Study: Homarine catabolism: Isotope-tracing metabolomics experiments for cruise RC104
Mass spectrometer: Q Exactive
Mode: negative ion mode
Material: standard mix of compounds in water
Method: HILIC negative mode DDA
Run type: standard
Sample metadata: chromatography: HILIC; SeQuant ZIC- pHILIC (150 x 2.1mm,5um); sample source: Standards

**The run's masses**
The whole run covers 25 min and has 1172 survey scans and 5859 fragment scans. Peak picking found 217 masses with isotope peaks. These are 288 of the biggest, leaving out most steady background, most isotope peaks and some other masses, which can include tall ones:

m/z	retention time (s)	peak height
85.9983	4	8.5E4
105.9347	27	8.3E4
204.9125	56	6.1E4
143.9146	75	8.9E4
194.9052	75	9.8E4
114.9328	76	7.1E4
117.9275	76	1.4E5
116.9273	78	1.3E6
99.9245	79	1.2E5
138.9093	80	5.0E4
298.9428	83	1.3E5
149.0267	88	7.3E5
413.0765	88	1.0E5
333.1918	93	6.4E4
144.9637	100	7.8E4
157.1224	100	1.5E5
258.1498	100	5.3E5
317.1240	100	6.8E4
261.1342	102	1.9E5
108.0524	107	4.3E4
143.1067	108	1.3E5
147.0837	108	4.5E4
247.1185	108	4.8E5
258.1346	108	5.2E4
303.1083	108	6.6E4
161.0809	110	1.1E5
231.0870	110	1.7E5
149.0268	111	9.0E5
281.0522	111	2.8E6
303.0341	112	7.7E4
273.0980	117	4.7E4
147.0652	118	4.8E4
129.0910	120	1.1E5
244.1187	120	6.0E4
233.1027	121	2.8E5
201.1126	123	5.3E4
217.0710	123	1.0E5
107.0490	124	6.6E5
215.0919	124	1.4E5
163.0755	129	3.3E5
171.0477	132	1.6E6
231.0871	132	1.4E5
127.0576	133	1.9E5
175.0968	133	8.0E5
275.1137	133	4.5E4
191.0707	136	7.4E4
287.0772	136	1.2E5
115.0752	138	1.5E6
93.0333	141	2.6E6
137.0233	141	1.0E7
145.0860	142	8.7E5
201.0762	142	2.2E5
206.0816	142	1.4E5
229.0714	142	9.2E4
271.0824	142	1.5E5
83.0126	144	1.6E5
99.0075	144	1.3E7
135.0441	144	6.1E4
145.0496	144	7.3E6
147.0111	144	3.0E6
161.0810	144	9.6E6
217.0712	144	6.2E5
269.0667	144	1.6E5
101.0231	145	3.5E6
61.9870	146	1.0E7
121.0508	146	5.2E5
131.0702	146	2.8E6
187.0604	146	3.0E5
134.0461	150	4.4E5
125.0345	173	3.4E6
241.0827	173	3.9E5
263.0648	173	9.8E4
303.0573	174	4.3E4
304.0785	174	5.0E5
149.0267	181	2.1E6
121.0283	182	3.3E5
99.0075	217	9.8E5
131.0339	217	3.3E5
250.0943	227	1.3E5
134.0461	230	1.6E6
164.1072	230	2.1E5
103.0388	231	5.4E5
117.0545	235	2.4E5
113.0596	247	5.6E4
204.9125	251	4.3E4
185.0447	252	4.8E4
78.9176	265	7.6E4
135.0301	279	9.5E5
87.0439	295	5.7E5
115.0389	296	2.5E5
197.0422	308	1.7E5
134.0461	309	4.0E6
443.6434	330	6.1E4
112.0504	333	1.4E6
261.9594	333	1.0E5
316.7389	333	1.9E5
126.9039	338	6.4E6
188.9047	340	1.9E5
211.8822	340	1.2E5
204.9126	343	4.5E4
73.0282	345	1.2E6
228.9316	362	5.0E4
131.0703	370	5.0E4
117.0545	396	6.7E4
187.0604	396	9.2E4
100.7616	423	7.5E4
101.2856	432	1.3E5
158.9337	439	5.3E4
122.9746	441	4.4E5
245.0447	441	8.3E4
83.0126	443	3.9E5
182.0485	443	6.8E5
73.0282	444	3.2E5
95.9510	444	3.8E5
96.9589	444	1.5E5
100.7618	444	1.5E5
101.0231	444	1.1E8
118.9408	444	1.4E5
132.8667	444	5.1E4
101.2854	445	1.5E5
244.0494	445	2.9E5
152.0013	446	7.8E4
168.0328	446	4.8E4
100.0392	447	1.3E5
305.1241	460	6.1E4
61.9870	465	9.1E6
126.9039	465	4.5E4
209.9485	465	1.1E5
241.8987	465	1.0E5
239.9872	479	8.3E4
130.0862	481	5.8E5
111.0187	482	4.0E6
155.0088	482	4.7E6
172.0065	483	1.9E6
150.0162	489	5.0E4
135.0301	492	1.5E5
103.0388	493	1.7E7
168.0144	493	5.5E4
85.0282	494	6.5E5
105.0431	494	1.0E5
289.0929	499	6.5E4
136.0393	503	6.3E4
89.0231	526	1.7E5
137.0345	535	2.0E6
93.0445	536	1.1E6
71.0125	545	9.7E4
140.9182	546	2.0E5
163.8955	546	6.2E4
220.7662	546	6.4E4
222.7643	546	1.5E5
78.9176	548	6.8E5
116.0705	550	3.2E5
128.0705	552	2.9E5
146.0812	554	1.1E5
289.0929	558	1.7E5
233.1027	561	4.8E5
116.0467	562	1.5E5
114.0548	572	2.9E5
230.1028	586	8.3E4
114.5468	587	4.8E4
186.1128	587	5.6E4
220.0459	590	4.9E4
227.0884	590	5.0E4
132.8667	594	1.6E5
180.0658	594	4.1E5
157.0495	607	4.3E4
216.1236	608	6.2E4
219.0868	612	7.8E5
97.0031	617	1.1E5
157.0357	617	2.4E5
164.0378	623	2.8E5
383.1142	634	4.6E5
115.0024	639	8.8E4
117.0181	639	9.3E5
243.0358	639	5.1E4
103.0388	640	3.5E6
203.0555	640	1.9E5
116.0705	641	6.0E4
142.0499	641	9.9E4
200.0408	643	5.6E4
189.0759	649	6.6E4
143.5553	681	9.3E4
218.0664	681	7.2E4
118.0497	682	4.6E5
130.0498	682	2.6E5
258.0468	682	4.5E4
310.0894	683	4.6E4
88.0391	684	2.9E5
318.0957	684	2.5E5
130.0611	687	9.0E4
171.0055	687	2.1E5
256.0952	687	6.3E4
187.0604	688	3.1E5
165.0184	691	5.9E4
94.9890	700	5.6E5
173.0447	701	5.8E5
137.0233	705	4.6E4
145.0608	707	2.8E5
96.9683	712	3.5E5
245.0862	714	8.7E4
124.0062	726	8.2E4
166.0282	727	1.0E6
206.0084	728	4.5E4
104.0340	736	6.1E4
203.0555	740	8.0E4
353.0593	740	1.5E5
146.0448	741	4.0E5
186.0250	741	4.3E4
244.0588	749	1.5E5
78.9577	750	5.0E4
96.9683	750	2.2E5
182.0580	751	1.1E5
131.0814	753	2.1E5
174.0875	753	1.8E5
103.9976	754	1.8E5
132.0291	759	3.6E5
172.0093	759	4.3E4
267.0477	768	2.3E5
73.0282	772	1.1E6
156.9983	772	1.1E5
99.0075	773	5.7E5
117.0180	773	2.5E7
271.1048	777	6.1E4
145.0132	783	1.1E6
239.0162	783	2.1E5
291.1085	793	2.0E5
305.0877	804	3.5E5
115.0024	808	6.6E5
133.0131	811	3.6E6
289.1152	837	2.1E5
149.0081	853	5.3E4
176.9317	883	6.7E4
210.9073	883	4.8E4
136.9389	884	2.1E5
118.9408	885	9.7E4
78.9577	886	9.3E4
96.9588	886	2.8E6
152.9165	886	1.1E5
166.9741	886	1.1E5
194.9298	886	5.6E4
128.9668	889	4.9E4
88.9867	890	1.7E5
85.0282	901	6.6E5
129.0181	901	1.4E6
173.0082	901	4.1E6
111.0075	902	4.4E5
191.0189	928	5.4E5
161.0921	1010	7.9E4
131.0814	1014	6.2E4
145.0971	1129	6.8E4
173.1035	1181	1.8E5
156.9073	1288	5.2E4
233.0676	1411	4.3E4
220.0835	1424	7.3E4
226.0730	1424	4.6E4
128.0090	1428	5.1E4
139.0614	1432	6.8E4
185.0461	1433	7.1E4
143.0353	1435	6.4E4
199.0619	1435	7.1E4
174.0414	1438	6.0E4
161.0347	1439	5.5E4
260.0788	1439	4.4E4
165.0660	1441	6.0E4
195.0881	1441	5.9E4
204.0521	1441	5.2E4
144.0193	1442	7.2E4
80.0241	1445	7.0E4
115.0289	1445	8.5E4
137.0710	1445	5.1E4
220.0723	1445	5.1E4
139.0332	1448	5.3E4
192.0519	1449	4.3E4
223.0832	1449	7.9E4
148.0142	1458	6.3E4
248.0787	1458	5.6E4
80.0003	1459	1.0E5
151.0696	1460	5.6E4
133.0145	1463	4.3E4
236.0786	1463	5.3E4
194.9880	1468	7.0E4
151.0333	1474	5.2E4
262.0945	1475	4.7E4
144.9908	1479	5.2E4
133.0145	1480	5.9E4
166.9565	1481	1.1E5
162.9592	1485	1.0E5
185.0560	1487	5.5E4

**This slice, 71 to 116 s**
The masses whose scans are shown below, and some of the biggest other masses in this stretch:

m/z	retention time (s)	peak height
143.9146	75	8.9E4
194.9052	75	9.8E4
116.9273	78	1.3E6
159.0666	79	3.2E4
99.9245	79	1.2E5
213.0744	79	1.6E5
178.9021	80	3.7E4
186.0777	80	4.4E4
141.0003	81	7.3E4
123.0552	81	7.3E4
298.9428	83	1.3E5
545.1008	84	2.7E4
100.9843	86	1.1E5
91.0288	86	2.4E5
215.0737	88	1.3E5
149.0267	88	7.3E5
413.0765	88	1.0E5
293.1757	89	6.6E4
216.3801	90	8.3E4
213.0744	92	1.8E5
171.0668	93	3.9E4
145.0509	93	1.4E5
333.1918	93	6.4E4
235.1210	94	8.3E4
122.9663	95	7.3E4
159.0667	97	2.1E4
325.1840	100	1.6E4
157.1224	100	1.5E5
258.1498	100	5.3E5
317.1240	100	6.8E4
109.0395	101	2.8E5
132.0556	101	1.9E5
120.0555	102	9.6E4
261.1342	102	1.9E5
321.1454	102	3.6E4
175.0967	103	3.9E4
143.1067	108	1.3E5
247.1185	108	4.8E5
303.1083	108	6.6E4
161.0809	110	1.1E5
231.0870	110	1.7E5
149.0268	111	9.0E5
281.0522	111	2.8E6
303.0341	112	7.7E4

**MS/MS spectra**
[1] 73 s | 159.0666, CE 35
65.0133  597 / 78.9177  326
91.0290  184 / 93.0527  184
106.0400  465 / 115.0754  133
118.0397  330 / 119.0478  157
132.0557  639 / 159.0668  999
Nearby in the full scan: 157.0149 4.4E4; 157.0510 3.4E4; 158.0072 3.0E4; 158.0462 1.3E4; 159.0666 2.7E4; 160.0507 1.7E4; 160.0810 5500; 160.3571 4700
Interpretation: Ion formula C8H7N4-; adduct and structure open. Confidence 0.91.

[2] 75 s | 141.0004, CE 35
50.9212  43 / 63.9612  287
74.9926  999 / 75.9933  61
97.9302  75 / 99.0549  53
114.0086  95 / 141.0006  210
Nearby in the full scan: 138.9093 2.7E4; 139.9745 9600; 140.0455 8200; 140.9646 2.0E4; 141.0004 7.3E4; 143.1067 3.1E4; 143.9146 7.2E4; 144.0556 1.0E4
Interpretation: Tentative composition C6H5O2S-. A better scan would help confirm this. Much of the strong signal is not assigned to this ion.

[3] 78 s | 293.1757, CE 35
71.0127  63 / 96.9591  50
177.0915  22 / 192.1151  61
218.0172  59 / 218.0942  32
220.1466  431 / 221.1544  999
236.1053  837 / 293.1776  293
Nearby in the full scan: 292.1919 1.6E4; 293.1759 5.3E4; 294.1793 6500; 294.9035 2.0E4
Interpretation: Ion formula C17H25O4-; adduct and structure open. A better scan would help confirm this.

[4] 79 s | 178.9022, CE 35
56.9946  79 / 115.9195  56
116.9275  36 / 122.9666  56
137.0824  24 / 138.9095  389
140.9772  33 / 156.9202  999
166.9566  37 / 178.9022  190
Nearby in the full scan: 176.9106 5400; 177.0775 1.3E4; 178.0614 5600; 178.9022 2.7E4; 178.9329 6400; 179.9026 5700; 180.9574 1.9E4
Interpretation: Reads as inorganic or metal-containing ion. Confidence 0.65.

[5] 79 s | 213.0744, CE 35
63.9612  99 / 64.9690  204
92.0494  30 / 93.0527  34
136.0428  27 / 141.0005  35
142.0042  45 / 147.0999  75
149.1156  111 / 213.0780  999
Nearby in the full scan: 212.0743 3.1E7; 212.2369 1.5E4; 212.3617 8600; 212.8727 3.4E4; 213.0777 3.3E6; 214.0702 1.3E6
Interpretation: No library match. No confident formula. Low-mass fragments fit 92.0494 C6H6N-. The spectrum may be mixed.

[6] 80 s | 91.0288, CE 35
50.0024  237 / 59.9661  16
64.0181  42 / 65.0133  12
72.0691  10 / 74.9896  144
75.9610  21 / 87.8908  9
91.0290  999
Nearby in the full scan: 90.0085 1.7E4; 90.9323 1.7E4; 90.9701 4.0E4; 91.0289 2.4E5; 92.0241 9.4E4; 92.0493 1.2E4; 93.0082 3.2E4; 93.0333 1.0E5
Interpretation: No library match. No confident formula. Mass differences fit HCN to 64.0181. Low-mass fragments fit 64.0181 C4H2N-.

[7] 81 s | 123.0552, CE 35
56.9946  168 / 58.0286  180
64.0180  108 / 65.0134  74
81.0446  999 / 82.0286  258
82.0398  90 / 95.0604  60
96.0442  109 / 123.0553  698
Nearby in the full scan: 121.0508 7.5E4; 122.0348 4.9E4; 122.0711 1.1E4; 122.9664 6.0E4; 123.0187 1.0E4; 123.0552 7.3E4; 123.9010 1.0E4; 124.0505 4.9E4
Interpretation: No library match. No confident formula. Mass differences fit C2H2O to 81.0446. Low-mass fragments fit 95.0604 C5H7N2-, 82.0398 C3H4N3-, 82.0286 C4H4NO-, 81.0446 C4H5N2-. The spectrum may be mixed.

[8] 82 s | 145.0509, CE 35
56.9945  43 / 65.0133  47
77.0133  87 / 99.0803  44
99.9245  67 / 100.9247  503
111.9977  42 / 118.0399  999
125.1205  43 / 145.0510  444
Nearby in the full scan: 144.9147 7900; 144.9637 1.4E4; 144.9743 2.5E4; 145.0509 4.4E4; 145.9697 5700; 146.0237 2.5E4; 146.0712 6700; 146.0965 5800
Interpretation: Likely formula C7H6N4 ([M-H]-, ion C7H5N4-). A better scan would help confirm this. Confidence 0.91. The spectrum may be mixed.

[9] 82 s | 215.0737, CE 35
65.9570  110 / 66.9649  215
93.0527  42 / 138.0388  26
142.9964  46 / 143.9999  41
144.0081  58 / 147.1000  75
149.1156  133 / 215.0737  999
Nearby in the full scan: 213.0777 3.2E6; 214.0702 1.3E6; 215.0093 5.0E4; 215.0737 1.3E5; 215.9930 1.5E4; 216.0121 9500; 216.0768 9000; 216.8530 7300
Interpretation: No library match. No confident formula.

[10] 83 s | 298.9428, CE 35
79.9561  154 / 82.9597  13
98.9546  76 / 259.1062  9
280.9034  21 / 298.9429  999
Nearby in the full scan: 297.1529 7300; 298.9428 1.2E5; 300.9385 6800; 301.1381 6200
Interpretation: Reads as inorganic or metal-containing ion. Confidence 0.80.

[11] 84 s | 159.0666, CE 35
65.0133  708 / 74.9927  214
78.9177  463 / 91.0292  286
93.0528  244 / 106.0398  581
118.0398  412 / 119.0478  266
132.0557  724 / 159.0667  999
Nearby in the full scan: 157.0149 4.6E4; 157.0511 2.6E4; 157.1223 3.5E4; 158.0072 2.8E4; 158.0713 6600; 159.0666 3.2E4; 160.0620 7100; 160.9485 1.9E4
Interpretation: Ion formula C8H7N4-; adduct and structure open. Confidence 0.91.

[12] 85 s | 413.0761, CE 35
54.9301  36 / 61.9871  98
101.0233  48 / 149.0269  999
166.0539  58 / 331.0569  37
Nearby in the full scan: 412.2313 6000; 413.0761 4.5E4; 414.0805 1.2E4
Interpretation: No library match. Ranked ion formulas (unconfirmed): C15H17N4O8S- 0.26.

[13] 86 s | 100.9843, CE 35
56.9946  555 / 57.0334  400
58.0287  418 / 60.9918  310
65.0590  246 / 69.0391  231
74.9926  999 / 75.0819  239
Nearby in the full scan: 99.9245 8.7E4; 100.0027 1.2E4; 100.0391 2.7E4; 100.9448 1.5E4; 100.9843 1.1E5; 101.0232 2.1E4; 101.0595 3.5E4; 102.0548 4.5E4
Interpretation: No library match. No confident formula. Mass differences fit CO2 to 56.9946.

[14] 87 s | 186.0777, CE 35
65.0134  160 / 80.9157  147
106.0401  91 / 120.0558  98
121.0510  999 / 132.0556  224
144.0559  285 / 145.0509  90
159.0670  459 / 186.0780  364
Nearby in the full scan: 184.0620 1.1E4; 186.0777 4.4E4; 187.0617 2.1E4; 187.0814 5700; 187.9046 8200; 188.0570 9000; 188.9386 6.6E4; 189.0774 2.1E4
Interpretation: Likely formula C9H9N5 ([M-H]-, ion C9H8N5-). A better scan would help confirm this. Confidence 0.92.

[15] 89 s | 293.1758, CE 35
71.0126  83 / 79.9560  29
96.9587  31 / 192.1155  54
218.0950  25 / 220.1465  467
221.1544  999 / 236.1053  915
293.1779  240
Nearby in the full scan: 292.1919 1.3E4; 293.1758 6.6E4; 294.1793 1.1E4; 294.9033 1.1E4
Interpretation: Ion formula C17H25O4-; adduct and structure open. A better scan would help confirm this.

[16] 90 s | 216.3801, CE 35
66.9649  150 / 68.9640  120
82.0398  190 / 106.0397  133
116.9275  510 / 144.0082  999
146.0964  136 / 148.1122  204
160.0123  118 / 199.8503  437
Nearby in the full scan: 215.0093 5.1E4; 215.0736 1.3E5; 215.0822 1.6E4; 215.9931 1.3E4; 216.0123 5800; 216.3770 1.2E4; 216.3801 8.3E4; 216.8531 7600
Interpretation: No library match. No confident formula.

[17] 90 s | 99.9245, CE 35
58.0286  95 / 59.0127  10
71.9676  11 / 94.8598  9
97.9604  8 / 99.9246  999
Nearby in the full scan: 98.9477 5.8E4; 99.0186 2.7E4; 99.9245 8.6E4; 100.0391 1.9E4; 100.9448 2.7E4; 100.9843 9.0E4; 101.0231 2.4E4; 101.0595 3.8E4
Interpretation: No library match. No confident formula.

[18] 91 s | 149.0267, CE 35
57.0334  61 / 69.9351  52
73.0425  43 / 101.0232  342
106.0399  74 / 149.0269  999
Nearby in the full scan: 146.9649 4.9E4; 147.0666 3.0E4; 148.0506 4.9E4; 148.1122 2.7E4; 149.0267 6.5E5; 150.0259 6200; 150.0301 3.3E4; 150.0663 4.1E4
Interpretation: Tentative composition C5H9O3S-. Confidence 0.52.
Possible structures for C5H10O3S [M-H]- (probability): 2-hydroxy-4-(methylthio)butanoate, CSCCC(O)C(=O)O, p=0.47 | none of these, p=0.53

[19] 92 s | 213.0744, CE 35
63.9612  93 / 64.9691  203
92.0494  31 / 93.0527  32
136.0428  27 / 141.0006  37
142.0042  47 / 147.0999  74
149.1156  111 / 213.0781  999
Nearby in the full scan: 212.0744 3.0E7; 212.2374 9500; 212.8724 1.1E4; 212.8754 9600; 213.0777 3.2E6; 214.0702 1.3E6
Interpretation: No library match. No confident formula. Low-mass fragments fit 92.0494 C6H6N-. The spectrum may be mixed.

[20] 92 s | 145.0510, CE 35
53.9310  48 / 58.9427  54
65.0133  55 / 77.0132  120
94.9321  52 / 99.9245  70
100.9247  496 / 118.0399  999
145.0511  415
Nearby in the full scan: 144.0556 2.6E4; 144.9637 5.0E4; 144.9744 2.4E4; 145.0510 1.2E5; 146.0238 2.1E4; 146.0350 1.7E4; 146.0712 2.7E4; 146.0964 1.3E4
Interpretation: Likely formula C7H6N4 ([M-H]-, ion C7H5N4-). A better scan would help confirm this. Confidence 0.92.

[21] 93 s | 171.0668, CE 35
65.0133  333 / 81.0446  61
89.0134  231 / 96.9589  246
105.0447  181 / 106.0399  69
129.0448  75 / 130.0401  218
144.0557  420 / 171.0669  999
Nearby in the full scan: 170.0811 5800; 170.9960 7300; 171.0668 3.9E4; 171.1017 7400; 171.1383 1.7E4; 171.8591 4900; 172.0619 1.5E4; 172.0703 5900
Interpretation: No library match. No confident formula. Mass differences fit HCN to 144.0557. Low-mass fragments fit 81.0446 C4H5N2-.

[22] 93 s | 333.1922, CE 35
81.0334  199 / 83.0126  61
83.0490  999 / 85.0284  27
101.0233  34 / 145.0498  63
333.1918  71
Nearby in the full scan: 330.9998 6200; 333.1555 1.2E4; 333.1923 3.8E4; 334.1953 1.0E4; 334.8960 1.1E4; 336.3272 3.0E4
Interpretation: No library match. Ranked ion formulas (unconfirmed): C16H29O7- 0.88; C17H25N4O3- 0.11. Top candidate: [M-H]- of C16H30O7. Low-mass fragments fit 83.0126 C4H3O2-.

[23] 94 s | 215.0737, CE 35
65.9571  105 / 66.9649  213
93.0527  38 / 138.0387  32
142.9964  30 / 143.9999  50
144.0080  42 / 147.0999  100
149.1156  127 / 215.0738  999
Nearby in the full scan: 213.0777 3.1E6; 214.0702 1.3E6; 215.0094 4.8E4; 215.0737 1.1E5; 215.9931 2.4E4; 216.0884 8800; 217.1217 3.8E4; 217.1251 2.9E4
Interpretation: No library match. No confident formula.

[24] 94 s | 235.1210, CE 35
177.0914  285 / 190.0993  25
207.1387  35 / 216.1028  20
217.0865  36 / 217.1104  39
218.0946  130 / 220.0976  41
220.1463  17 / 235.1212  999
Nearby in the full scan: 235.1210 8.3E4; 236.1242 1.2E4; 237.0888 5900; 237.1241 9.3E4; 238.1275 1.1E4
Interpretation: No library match. Ranked ion formulas (unconfirmed): C10H20ClN2O2- 0.19.

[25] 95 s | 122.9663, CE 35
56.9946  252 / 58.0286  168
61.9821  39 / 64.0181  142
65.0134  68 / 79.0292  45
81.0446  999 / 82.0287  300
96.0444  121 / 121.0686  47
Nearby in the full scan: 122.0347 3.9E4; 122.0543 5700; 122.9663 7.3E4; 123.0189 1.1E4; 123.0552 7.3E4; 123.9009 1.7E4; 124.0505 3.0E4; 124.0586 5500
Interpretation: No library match. No confident formula. The spectrum may be mixed.

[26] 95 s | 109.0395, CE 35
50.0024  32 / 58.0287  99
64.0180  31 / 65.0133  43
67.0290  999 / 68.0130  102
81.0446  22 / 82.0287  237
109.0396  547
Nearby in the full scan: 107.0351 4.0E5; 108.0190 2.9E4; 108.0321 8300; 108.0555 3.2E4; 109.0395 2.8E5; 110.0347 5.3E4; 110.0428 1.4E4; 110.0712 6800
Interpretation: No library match. No confident formula. Mass differences fit HCN to 82.0287, C2H2O to 67.0290. Low-mass fragments fit 82.0287 C4H4NO-, 68.0130 C3H2NO-, 67.0290 C3H3N2-.

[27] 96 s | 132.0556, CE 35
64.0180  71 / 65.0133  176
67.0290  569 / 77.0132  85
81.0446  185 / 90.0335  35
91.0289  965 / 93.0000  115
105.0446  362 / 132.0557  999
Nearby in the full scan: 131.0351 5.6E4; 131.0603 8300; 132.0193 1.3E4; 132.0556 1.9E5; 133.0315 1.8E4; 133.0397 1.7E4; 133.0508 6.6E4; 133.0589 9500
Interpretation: Tentative composition C7H6N3-. The call may need more than this one scan. Confidence 0.62.

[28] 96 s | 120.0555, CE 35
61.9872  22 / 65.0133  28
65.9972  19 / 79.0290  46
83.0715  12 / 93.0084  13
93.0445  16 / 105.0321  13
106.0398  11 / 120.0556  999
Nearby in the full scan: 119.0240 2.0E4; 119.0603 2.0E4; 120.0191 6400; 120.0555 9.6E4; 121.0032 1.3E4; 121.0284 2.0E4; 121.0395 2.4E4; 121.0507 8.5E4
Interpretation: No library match. No confident formula. Mass differences fit HCN to 93.0445. Low-mass fragments fit 93.0445 C5H5N2-, 79.0290 C4H3N2-.

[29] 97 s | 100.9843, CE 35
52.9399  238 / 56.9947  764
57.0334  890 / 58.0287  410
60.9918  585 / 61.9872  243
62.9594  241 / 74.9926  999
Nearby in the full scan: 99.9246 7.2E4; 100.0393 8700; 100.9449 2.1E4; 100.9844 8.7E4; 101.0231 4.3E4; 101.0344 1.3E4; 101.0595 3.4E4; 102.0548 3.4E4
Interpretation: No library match. No confident formula. Mass differences fit CO2 to 56.9947. The spectrum may be mixed.

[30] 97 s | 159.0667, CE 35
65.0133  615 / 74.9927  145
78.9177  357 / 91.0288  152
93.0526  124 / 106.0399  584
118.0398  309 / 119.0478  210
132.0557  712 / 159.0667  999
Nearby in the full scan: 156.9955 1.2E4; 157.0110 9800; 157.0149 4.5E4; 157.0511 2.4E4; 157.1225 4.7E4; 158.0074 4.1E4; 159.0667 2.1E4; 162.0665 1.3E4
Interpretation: Ion formula C8H7N4-; adduct and structure open. Confidence 0.91.

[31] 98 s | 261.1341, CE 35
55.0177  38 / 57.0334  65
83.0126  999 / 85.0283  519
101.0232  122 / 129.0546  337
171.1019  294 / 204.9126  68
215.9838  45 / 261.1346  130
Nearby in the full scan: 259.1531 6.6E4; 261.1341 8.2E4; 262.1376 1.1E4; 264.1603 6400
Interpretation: Tentative composition C12H21O6-. Confidence 0.74.

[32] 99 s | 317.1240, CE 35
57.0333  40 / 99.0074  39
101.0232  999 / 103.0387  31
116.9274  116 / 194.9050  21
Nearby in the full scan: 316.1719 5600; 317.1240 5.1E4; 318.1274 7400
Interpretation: Tentative composition C14H21O8-. Confidence 0.70.

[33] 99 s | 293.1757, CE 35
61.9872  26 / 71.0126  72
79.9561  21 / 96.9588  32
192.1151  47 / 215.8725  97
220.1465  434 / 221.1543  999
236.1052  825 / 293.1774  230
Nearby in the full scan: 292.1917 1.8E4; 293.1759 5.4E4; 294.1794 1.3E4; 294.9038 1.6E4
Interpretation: Ion formula C17H25O4-; adduct and structure open. A better scan would help confirm this.

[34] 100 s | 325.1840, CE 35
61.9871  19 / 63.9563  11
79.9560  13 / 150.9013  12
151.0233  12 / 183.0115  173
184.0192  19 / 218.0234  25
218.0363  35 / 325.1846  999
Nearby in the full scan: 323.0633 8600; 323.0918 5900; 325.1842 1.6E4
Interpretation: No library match. Ranked ion formulas (unconfirmed): C18H29O3S- 0.27.

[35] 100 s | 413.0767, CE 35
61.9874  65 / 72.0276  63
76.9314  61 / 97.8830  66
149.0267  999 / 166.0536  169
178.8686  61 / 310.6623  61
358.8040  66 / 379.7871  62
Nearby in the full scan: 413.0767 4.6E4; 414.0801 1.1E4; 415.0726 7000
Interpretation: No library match. Ranked ion formulas (unconfirmed): C15H17N4O8S- 0.32.

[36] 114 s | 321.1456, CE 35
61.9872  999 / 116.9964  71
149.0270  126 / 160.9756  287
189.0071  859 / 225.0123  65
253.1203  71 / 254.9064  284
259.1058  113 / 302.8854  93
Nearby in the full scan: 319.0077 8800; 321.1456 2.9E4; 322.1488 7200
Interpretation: Tentative composition C16H21N2O5-.

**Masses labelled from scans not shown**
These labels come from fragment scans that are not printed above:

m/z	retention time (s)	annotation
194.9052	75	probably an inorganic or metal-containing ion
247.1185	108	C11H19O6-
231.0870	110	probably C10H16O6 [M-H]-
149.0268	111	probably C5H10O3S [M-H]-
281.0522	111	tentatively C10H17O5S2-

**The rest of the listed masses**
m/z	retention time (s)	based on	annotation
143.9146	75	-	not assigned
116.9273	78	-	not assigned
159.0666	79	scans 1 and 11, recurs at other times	C8H7N4- (perhaps background, or a peak's tail)
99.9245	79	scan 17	not assigned
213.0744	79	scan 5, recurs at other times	not assigned (perhaps background, or a peak's tail)
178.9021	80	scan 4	probably an inorganic or metal-containing ion
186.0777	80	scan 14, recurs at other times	probably C9H9N5 [M-H]- (perhaps background, or a peak's tail)
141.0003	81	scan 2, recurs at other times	tentatively C6H5O2S- (the spectrum may be mixed) (perhaps background, or a peak's tail)
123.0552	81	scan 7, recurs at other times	not assigned (perhaps background, or a peak's tail)
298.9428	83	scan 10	probably an inorganic or metal-containing ion
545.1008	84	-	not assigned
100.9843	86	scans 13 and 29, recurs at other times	not assigned (perhaps background, or a peak's tail)
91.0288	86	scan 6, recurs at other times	not assigned (perhaps background, or a peak's tail)
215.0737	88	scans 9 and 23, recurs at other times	not assigned (perhaps background, or a peak's tail)
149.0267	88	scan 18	tentatively C5H9O3S-
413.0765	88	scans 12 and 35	not assigned
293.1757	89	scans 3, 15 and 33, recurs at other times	probably C17H25O4- (perhaps background, or a peak's tail)
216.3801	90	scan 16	not assigned
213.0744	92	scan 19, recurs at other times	not assigned (perhaps background, or a peak's tail)
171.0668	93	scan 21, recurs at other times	not assigned (perhaps background, or a peak's tail)
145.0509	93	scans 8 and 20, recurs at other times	probably C7H6N4 [M-H]- (the spectrum may be mixed) (perhaps background, or a peak's tail)
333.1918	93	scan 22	not assigned
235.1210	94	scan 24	not assigned
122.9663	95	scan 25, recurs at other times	not assigned (perhaps background, or a peak's tail)
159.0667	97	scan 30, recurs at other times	C8H7N4- (perhaps background, or a peak's tail)
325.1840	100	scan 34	not assigned
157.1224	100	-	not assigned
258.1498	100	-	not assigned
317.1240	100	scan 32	tentatively C14H21O8-
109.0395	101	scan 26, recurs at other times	not assigned (perhaps background, or a peak's tail)
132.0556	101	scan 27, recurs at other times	tentatively C7H6N3- (perhaps background, or a peak's tail)
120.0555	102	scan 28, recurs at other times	not assigned (perhaps background, or a peak's tail)
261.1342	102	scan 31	tentatively C12H21O6-
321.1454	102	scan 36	tentatively C16H21N2O5-
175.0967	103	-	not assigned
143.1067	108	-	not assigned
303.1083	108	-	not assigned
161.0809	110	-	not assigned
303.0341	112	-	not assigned